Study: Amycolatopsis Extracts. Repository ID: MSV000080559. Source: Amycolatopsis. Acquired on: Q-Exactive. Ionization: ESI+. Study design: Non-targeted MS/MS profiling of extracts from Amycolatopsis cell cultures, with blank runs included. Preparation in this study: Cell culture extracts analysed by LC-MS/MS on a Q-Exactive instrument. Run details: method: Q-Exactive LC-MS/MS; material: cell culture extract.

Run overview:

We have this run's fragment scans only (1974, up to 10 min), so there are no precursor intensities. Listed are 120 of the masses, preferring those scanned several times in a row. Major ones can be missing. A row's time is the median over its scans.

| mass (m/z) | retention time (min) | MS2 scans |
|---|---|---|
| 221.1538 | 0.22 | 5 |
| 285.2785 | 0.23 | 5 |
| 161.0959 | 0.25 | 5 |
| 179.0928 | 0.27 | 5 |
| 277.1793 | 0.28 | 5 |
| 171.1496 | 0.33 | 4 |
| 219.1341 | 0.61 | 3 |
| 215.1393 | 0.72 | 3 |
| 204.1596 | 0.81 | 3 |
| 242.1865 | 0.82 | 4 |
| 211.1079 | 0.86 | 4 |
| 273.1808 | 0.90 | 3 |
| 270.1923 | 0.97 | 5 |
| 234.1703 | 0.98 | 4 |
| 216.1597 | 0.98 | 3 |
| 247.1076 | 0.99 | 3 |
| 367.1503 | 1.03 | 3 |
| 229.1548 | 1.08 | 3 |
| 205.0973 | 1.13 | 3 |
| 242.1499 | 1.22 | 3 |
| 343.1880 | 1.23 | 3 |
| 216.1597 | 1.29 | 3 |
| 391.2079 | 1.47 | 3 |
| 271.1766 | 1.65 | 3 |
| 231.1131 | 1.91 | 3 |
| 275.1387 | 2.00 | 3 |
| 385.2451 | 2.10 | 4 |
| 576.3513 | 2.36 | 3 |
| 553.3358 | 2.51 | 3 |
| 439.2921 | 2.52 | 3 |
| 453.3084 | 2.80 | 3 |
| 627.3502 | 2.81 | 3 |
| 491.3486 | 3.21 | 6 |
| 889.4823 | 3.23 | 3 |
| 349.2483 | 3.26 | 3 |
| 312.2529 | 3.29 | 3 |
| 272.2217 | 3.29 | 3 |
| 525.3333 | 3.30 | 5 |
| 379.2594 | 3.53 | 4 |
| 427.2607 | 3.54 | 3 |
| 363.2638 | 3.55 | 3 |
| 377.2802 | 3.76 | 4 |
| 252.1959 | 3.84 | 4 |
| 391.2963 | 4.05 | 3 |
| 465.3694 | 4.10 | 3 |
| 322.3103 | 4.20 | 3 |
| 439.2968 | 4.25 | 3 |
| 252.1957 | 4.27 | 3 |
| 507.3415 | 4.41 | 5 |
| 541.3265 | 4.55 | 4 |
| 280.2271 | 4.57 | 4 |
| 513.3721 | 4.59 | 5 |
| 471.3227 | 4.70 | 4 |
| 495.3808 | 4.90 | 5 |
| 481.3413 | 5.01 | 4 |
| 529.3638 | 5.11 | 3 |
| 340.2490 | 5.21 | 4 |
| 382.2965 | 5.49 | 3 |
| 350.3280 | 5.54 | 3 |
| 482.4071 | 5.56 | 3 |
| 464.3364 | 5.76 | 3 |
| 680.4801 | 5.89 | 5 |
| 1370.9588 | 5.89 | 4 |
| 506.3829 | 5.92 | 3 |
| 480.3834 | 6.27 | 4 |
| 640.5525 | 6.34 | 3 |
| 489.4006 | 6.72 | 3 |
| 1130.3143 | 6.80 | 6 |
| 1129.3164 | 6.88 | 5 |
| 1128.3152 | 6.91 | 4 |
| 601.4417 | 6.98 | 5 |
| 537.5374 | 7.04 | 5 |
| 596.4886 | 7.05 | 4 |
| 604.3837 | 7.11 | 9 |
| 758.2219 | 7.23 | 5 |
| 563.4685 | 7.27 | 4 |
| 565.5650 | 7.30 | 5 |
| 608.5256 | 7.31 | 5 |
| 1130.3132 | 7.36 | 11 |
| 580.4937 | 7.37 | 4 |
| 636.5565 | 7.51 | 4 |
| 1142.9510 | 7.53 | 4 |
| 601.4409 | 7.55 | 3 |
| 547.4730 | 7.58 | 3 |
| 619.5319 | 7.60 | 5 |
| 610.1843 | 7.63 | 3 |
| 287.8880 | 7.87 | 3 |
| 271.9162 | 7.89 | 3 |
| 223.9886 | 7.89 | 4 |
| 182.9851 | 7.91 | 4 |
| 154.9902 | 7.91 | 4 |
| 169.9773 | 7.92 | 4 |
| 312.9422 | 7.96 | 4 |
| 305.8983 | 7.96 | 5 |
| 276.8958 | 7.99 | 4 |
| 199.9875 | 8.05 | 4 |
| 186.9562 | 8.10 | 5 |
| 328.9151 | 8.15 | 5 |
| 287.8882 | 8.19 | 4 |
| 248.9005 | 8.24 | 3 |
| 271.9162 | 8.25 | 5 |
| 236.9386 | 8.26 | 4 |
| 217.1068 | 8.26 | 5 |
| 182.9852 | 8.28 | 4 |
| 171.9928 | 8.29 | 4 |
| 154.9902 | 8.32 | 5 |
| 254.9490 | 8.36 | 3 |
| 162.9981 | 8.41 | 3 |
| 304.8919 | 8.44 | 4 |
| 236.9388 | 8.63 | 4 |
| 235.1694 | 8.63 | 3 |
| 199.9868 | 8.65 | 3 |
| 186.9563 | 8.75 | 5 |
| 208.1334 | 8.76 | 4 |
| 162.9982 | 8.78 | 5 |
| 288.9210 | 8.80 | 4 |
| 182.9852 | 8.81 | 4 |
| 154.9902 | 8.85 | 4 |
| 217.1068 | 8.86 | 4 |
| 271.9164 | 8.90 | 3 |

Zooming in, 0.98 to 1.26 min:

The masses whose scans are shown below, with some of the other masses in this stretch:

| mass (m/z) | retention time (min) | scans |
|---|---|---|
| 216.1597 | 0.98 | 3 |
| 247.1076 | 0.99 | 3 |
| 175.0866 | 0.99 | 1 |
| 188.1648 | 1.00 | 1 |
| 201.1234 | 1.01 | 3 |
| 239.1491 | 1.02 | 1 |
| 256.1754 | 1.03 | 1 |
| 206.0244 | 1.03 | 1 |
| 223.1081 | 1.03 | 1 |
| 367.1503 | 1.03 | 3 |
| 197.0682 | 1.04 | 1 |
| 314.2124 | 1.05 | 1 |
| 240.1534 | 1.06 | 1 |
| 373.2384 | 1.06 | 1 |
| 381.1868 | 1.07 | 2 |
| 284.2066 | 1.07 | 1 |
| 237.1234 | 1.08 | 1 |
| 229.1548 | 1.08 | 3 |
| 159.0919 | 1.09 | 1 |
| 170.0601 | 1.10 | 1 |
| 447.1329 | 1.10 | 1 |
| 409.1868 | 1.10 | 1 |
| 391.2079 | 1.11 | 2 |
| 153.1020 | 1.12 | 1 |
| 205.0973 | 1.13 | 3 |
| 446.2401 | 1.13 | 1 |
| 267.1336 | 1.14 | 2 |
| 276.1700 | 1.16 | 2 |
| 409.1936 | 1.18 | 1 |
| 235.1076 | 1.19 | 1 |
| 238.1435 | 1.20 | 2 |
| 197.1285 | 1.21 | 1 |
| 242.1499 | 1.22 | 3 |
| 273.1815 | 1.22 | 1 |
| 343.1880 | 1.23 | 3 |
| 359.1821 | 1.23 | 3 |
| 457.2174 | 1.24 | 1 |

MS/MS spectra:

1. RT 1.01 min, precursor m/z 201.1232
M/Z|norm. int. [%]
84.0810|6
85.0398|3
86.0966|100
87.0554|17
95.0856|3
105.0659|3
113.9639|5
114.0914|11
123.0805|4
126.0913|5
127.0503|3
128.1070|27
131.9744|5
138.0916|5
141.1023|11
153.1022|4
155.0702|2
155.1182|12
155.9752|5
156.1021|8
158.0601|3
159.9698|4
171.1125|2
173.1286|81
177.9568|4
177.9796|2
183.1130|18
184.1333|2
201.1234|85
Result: Ion formula C9H17N2O3+; adduct and structure open. Likely class: Carboxylic acids and derivatives.
Peaks: 84.0810 = C5H10N+; 86.0966 = C5H12N+; 87.0554 = C3H7N2O+; 114.0914 = C6H12NO+ (loss of C3H5NO2); 123.0805 = C8H11O+ (loss of CH6N2O2); 126.0913 = C7H12NO+ (loss of C2H5NO2); 128.1070 = C7H14NO+ (loss of C2H3NO2); 138.0916 = C8H12NO+ (loss of CH5NO2); 141.1023 = C7H13N2O+ (loss of C2H4O2); 155.1182 = C8H15N2O+ (loss of CH2O2); 156.1021 = C8H14NO2+ (loss of CH3NO); 173.1286 = C8H17N2O2+ (loss of CO); 183.1130 = C9H15N2O2+ (loss of H2O); 201.1234 = C9H17N2O3+ (precursor)

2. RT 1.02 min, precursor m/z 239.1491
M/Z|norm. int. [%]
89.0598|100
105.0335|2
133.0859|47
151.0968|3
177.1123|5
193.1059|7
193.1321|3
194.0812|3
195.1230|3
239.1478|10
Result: Ion formula C10H23O6+; adduct and structure open. Possibly formed in the source.
Peaks: 89.0598 = C4H9O2+; 133.0859 = C6H13O3+; 177.1123 = C8H17O4+ (loss of C2H6O2); 239.1478 = C10H23O6+ (precursor)

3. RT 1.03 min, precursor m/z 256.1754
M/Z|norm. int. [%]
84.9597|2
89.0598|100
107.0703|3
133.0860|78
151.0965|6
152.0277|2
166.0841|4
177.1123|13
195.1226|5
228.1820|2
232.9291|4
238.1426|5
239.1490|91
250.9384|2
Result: [M+NH4]+ of C10H22O6: pentaethylene glycol, OCCOCCOCCOCCOCCO. Likely class: Organooxygen compounds.
Candidates for C10H22O6 [M+NH4]+, with the chance of each: pentaethylene glycol, OCCOCCOCCOCCOCCO: 91%; something else: 9%
Peaks: 89.0598 = C4H9O2+ (piece *CCOCCO); 133.0860 = C6H13O3+ (piece *CCOCCOCCO); 151.0965 = C6H15O4+ (piece *OCCOCCOCCO); 177.1123 = C8H17O4+ (piece *CCOCCOCCOCCO); 195.1226 = C8H19O5+ (piece *OCCOCCOCCOCCO); 239.1490 = C10H23O6+ (loss of NH3)

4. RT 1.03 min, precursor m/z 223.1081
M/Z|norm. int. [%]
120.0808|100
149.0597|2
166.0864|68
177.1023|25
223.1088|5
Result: [M+H]+ of Glycyl-L-phenylalanine (C11H14N2O3); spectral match. NCC(=O)NC(Cc1ccccc1)C(=O)O.
Peaks: 120.0808 = C8H10N+ phenylalanine immonium; 149.0597 = C9H9O2+ (piece *C(Cc1ccccc1)C(=O)O); 166.0864 = C9H12NO2+ (piece *NC(Cc1ccccc1)C(=O)O); 177.1023 = C10H13N2O+ (loss of CH2O2); 223.1088 = C11H15N2O3+ (precursor)

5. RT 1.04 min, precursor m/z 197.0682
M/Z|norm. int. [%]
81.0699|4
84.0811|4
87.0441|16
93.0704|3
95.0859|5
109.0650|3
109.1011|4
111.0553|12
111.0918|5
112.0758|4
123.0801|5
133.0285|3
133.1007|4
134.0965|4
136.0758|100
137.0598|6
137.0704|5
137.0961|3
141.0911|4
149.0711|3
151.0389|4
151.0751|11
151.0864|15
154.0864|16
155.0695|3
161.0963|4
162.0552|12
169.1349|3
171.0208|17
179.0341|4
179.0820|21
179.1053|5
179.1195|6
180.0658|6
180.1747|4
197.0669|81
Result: Fragments with one fitting formula: 111.0553 C5H7N2O+, 87.0441 C4H7O2+. Formula: undetermined. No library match.

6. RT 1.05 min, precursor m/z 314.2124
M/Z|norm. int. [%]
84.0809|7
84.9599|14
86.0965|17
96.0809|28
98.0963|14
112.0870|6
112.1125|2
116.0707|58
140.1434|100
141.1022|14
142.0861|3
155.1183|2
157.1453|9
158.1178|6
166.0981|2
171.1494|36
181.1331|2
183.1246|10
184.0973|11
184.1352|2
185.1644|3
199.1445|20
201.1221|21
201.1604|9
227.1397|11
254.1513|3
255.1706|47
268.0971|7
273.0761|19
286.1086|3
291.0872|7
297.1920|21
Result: Fragments with one fitting formula: 158.1178 C8H16NO2+, 140.1434 C9H18N+, 116.0707 C5H10NO2+, 98.0963 C6H12N+, 96.0809 C6H10N+, 86.0965 C5H12N+, 84.0809 C5H10N+. Possible markers: 86.0965 (leucine or isoleucine immonium). Formula: undetermined. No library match.

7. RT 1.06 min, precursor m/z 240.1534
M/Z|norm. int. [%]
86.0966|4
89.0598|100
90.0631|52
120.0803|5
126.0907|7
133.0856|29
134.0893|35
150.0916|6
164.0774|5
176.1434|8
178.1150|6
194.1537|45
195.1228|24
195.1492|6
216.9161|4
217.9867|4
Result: Likely pentaethylene glycol, OCCOCCOCCOCCOCCO (C10H22O6, [M+H]+). The selected precursor is its M+1 isotope peak.

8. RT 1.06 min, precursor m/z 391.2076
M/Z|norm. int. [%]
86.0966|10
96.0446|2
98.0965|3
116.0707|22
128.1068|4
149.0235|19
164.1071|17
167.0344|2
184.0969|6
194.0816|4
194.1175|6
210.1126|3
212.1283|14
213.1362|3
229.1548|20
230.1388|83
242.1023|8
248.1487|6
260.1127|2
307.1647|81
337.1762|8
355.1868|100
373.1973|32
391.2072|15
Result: Likely formula C17H30N2O8 ([M+H]+, ion C17H31N2O8+). Likely class: Carboxylic acids and derivatives.
Candidates for C17H30N2O8 [M+H]+, with the chance of each: CC(C)CC(NCC(=O)C(O)C(O)C(O)CO)C(=O)N1CCCC1C(=O)O (in silico): 15%; something else: 85%
Peaks: 86.0966 = C5H12N+; 116.0707 = C5H10NO2+; 149.0235 = C8H5O3+; 164.1071 = C10H14NO+; 184.0969 = C9H14NO3+; 194.1175 = C11H16NO2+; 212.1283 = C11H18NO3+; 229.1548 = C11H21N2O3+; 230.1388 = C11H20NO4+; 242.1023 = C11H16NO5+; 248.1487 = C11H22NO5+; 307.1647 = C16H23N2O4+; 337.1762 = C17H25N2O5+ (loss of 3 H2O); 355.1868 = C17H27N2O6+ (loss of 2 H2O); 373.1973 = C17H29N2O7+ (loss of H2O); 391.2072 = C17H31N2O8+ (precursor)

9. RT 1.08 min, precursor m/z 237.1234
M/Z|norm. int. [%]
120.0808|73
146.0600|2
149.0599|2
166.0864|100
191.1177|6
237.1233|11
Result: Likely formula C12H16N2O3 ([M+H]+, ion C12H17N2O3+). Likely class: Carboxylic acids and derivatives.
Candidates for C12H16N2O3 [M+H]+, with the chance of each: Ala-phe, CC(N)C(=O)NC(Cc1ccccc1)C(=O)O: 31%; something else: 69%
Peaks: 120.0808 = C8H10N+; 166.0864 = C9H12NO2+ (loss of C3H5NO); 191.1177 = C11H15N2O+ (loss of CH2O2); 237.1233 = C12H17N2O3+ (precursor)

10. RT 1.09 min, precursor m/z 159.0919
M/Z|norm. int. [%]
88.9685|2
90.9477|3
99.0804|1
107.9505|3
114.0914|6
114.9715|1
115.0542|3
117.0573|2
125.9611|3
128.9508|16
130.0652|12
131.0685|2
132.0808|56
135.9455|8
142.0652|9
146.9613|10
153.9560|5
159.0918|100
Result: Ion formula C10H11N2+; adduct and structure open.
Peaks: 115.0542 = C9H7+ (loss of CH4N2); 130.0652 = C9H8N+ (loss of CH3N); 132.0808 = C9H10N+ (loss of HCN); 142.0652 = C10H8N+ (loss of NH3); 159.0918 = C10H11N2+ (precursor)

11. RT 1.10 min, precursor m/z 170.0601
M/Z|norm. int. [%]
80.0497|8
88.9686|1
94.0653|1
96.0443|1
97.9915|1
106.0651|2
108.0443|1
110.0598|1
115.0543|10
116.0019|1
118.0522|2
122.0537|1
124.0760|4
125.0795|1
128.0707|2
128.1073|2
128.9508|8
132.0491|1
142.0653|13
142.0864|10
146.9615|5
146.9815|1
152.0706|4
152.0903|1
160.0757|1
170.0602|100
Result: Ion formula C11H8NO+; adduct and structure open.

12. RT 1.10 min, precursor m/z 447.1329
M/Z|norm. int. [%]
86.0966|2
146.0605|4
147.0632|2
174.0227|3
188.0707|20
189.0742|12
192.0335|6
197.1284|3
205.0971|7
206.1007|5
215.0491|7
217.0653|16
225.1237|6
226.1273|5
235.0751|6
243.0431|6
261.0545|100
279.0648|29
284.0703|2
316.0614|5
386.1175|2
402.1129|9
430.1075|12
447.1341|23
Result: Neutral losses: NH3 to 430.1075. Formula candidates: C20H23N4O6S+ 0.73. Under C20H23N4O6S+: assigned ions: 430.1075 C20H20N3O6S+, 402.1129 C19H20N3O5S+, 225.1237 C11H17N2O3+, 206.1007 C12H16NS+, 205.0971 C11H13N2O2+, 192.0335 C6H10NO4S+, 189.0742 C12H13S+, 188.0707 C11H10NO2+, 146.0605 C9H8NO+. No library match.

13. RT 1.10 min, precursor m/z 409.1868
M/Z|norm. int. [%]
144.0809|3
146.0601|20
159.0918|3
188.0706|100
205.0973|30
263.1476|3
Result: Ion formula C22H25N4O4+; adduct and structure open. Likely class: Indoles and derivatives.
Peaks: 146.0601 = C9H8NO+; 188.0706 = C11H10NO2+; 205.0973 = C11H13N2O2+

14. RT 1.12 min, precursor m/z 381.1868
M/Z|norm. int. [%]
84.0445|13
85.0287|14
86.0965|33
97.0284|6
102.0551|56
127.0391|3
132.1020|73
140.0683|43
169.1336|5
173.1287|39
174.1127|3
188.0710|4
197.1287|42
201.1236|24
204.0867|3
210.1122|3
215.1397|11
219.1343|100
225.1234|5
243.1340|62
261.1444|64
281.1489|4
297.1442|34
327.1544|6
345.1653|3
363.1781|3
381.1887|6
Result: Likely formula C15H28N2O9 ([M+H]+, ion C15H29N2O9+).
Peaks: 84.0445 = C4H6NO+; 85.0287 = C4H5O2+; 86.0965 = C5H12N+; 97.0284 = C5H5O2+; 102.0551 = C4H8NO2+; 132.1020 = C6H14NO2+; 169.1336 = C9H17N2O+; 173.1287 = C8H17N2O2+; 197.1287 = C10H17N2O2+; 201.1236 = C9H17N2O3+; 215.1397 = C10H19N2O3+; 219.1343 = C9H19N2O4+; 243.1340 = C11H19N2O4+; 261.1444 = C11H21N2O5+; 297.1442 = C14H21N2O5+; 327.1544 = C15H23N2O6+ (loss of 3 H2O); 381.1887 = C15H29N2O9+ (precursor)

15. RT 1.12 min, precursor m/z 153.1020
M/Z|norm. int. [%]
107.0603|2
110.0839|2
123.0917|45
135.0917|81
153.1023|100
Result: Likely formula C8H12N2O ([M+H]+, ion C8H13N2O+).
Peaks: 123.0917 = C7H11N2+ (loss of CH2O); 135.0917 = C8H11N2+ (loss of H2O); 153.1023 = C8H13N2O+ (precursor)

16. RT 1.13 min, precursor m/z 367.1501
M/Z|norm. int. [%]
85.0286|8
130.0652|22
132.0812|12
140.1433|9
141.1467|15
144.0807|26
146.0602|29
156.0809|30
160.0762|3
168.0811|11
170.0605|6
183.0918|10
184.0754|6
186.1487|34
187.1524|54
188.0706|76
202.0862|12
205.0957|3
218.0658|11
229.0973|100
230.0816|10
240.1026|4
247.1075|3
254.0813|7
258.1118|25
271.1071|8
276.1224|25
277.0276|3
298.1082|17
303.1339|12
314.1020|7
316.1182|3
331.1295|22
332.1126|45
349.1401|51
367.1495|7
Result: [M+H]+ of C17H22N2O7; probably 1-beta-D-Glucopyranosyl-L-tryptophan, NC(Cc1cn(C2OC(CO)C(O)C(O)C2O)c2ccccc12)C(=O)O or a near isomer.
Peaks: 85.0286 = C4H5O2+; 130.0652 = C9H8N+; 132.0812 = C9H10N+; 140.1433 = C9H18N+; 144.0807 = C10H10N+; 146.0602 = C9H8NO+; 156.0809 = C11H10N+; 168.0811 = C12H10N+; 170.0605 = C11H8NO+; 183.0918 = C12H11N2+; 184.0754 = C12H10NO+; 188.0706 = C11H10NO2+; 202.0862 = C12H12NO2+; 218.0658 = C8H12NO6+; 229.0973 = C13H13N2O2+; 230.0816 = C13H12NO3+; 254.0813 = C15H12NO3+; 258.1118 = C15H16NO3+; 271.1071 = C15H15N2O3+; 276.1224 = C15H18NO4+ (loss of C2H5NO3); 303.1339 = C16H19N2O4+ (loss of CH2O2 + H2O); 314.1020 = C17H16NO5+ (loss of 2 H2O + NH3); 331.1295 = C17H19N2O5+ (loss of 2 H2O); 332.1126 = C17H18NO6+ (loss of H2O + NH3); 349.1401 = C17H21N2O6+ (loss of H2O); 367.1495 = C17H23N2O7+ (precursor)

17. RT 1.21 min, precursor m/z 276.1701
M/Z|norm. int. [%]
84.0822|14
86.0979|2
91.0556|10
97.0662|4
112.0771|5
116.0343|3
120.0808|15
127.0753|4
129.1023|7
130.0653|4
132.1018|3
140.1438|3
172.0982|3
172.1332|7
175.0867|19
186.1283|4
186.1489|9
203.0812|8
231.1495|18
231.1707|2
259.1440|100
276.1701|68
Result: Tentative composition C15H22N3O2+.
Peaks: 120.0808 = C8H10N+; 127.0753 = C7H11O2+; 129.1023 = C6H13N2O+; 130.0653 = C9H8N+; 172.1332 = C9H18NO2+; 175.0867 = C10H11N2O+; 203.0812 = C11H11N2O2+ (loss of C4H11N); 231.1495 = C14H19N2O+ (loss of CH3NO); 259.1440 = C15H19N2O2+ (loss of NH3); 276.1701 = C15H22N3O2+ (precursor)

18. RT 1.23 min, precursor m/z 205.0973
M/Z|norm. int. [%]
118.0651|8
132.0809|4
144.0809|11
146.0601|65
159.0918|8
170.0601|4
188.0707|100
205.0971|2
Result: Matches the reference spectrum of Tryptophan. Formula C11H12N2O2, ion [M+H]+, structure NC(Cc1c[nH]c2ccccc12)C(=O)O. Could also be O=C(O)CNCc1c[nH]c2ccccc12. Class: Indoles and derivatives.
Peaks: 118.0651 = C8H8N+ (loss of C3H5NO2); 132.0809 = C9H10N+ (loss of C2H3NO2); 144.0809 = C10H10N+ (loss of CH3NO2); 146.0601 = C9H8NO+ (loss of C2H5NO); 159.0918 = C10H11N2+ (loss of CH2O2); 170.0601 = C11H8NO+ (loss of H2O + NH3); 188.0707 = C11H10NO2+ (loss of NH3); 205.0971 = C11H13N2O2+ (precursor)

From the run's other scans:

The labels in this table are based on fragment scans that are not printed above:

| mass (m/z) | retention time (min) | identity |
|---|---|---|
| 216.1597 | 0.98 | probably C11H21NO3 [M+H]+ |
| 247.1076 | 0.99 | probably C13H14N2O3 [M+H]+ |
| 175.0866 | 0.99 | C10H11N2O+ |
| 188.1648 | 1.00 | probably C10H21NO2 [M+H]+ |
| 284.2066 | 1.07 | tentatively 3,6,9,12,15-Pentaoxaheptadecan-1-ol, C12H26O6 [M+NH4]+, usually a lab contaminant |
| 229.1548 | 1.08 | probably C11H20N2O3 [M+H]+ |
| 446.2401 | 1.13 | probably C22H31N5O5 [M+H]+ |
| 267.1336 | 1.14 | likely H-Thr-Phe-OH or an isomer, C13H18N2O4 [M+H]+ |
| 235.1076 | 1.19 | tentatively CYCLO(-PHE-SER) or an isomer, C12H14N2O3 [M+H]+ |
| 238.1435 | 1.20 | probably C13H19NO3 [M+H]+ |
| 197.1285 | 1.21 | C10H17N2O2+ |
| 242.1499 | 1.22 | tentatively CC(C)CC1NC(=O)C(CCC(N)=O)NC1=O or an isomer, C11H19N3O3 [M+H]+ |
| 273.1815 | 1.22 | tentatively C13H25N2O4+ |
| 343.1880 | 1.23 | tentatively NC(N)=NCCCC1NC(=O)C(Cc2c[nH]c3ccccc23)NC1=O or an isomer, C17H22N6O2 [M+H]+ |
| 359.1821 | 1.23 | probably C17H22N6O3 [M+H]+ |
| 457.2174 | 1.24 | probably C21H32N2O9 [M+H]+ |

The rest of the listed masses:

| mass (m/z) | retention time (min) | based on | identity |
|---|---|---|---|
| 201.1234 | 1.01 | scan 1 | C9H17N2O3+ |
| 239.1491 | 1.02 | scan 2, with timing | probably [M+H]+ of the molecule that gives 256.1754 (pentaethylene glycol), usually a lab contaminant |
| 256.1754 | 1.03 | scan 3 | pentaethylene glycol, C10H22O6 [M+NH4]+, usually a lab contaminant |
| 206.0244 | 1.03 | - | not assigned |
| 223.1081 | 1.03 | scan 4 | putatively Glycyl-L-phenylalanine, C11H14N2O3 [M+H]+ |
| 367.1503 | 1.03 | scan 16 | likely 1-beta-D-Glucopyranosyl-L-tryptophan or an isomer, C17H22N2O7 [M+H]+ |
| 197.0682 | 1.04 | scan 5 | not assigned |
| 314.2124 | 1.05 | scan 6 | not assigned |
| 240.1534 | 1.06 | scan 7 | perhaps an isotope peak of C10H23O6+ |
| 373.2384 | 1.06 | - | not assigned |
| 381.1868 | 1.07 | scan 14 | probably C15H28N2O9 [M+H]+ |
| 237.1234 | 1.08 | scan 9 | probably C12H16N2O3 [M+H]+ |
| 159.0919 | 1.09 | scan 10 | C10H11N2+ |
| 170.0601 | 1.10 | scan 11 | probably C11H8NO+ |
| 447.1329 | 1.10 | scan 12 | not assigned |
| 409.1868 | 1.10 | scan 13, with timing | probably [2M+H]+ of the molecule that gives 205.0973 (putatively Tryptophan or an isomer) |
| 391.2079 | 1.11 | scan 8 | probably C17H30N2O8 [M+H]+ |
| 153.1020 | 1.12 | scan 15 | probably C8H12N2O [M+H]+ |
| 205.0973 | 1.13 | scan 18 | putatively Tryptophan or an isomer, C11H12N2O2 [M+H]+ |
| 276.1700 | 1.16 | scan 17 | tentatively C15H22N3O2+ |
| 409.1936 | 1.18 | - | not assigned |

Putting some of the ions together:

- At 1.03 min, 2 masses probably come from one molecule, pentaethylene glycol (C10H22O6), usually a lab contaminant: 256.1754 [M+NH4]+ and 239.1491 [M+H]+.
- At 1.13 min, 2 masses probably come from one molecule, putatively Tryptophan or an isomer (C11H12N2O2): 205.0973 [M+H]+ and 409.1868 [2M+H]+.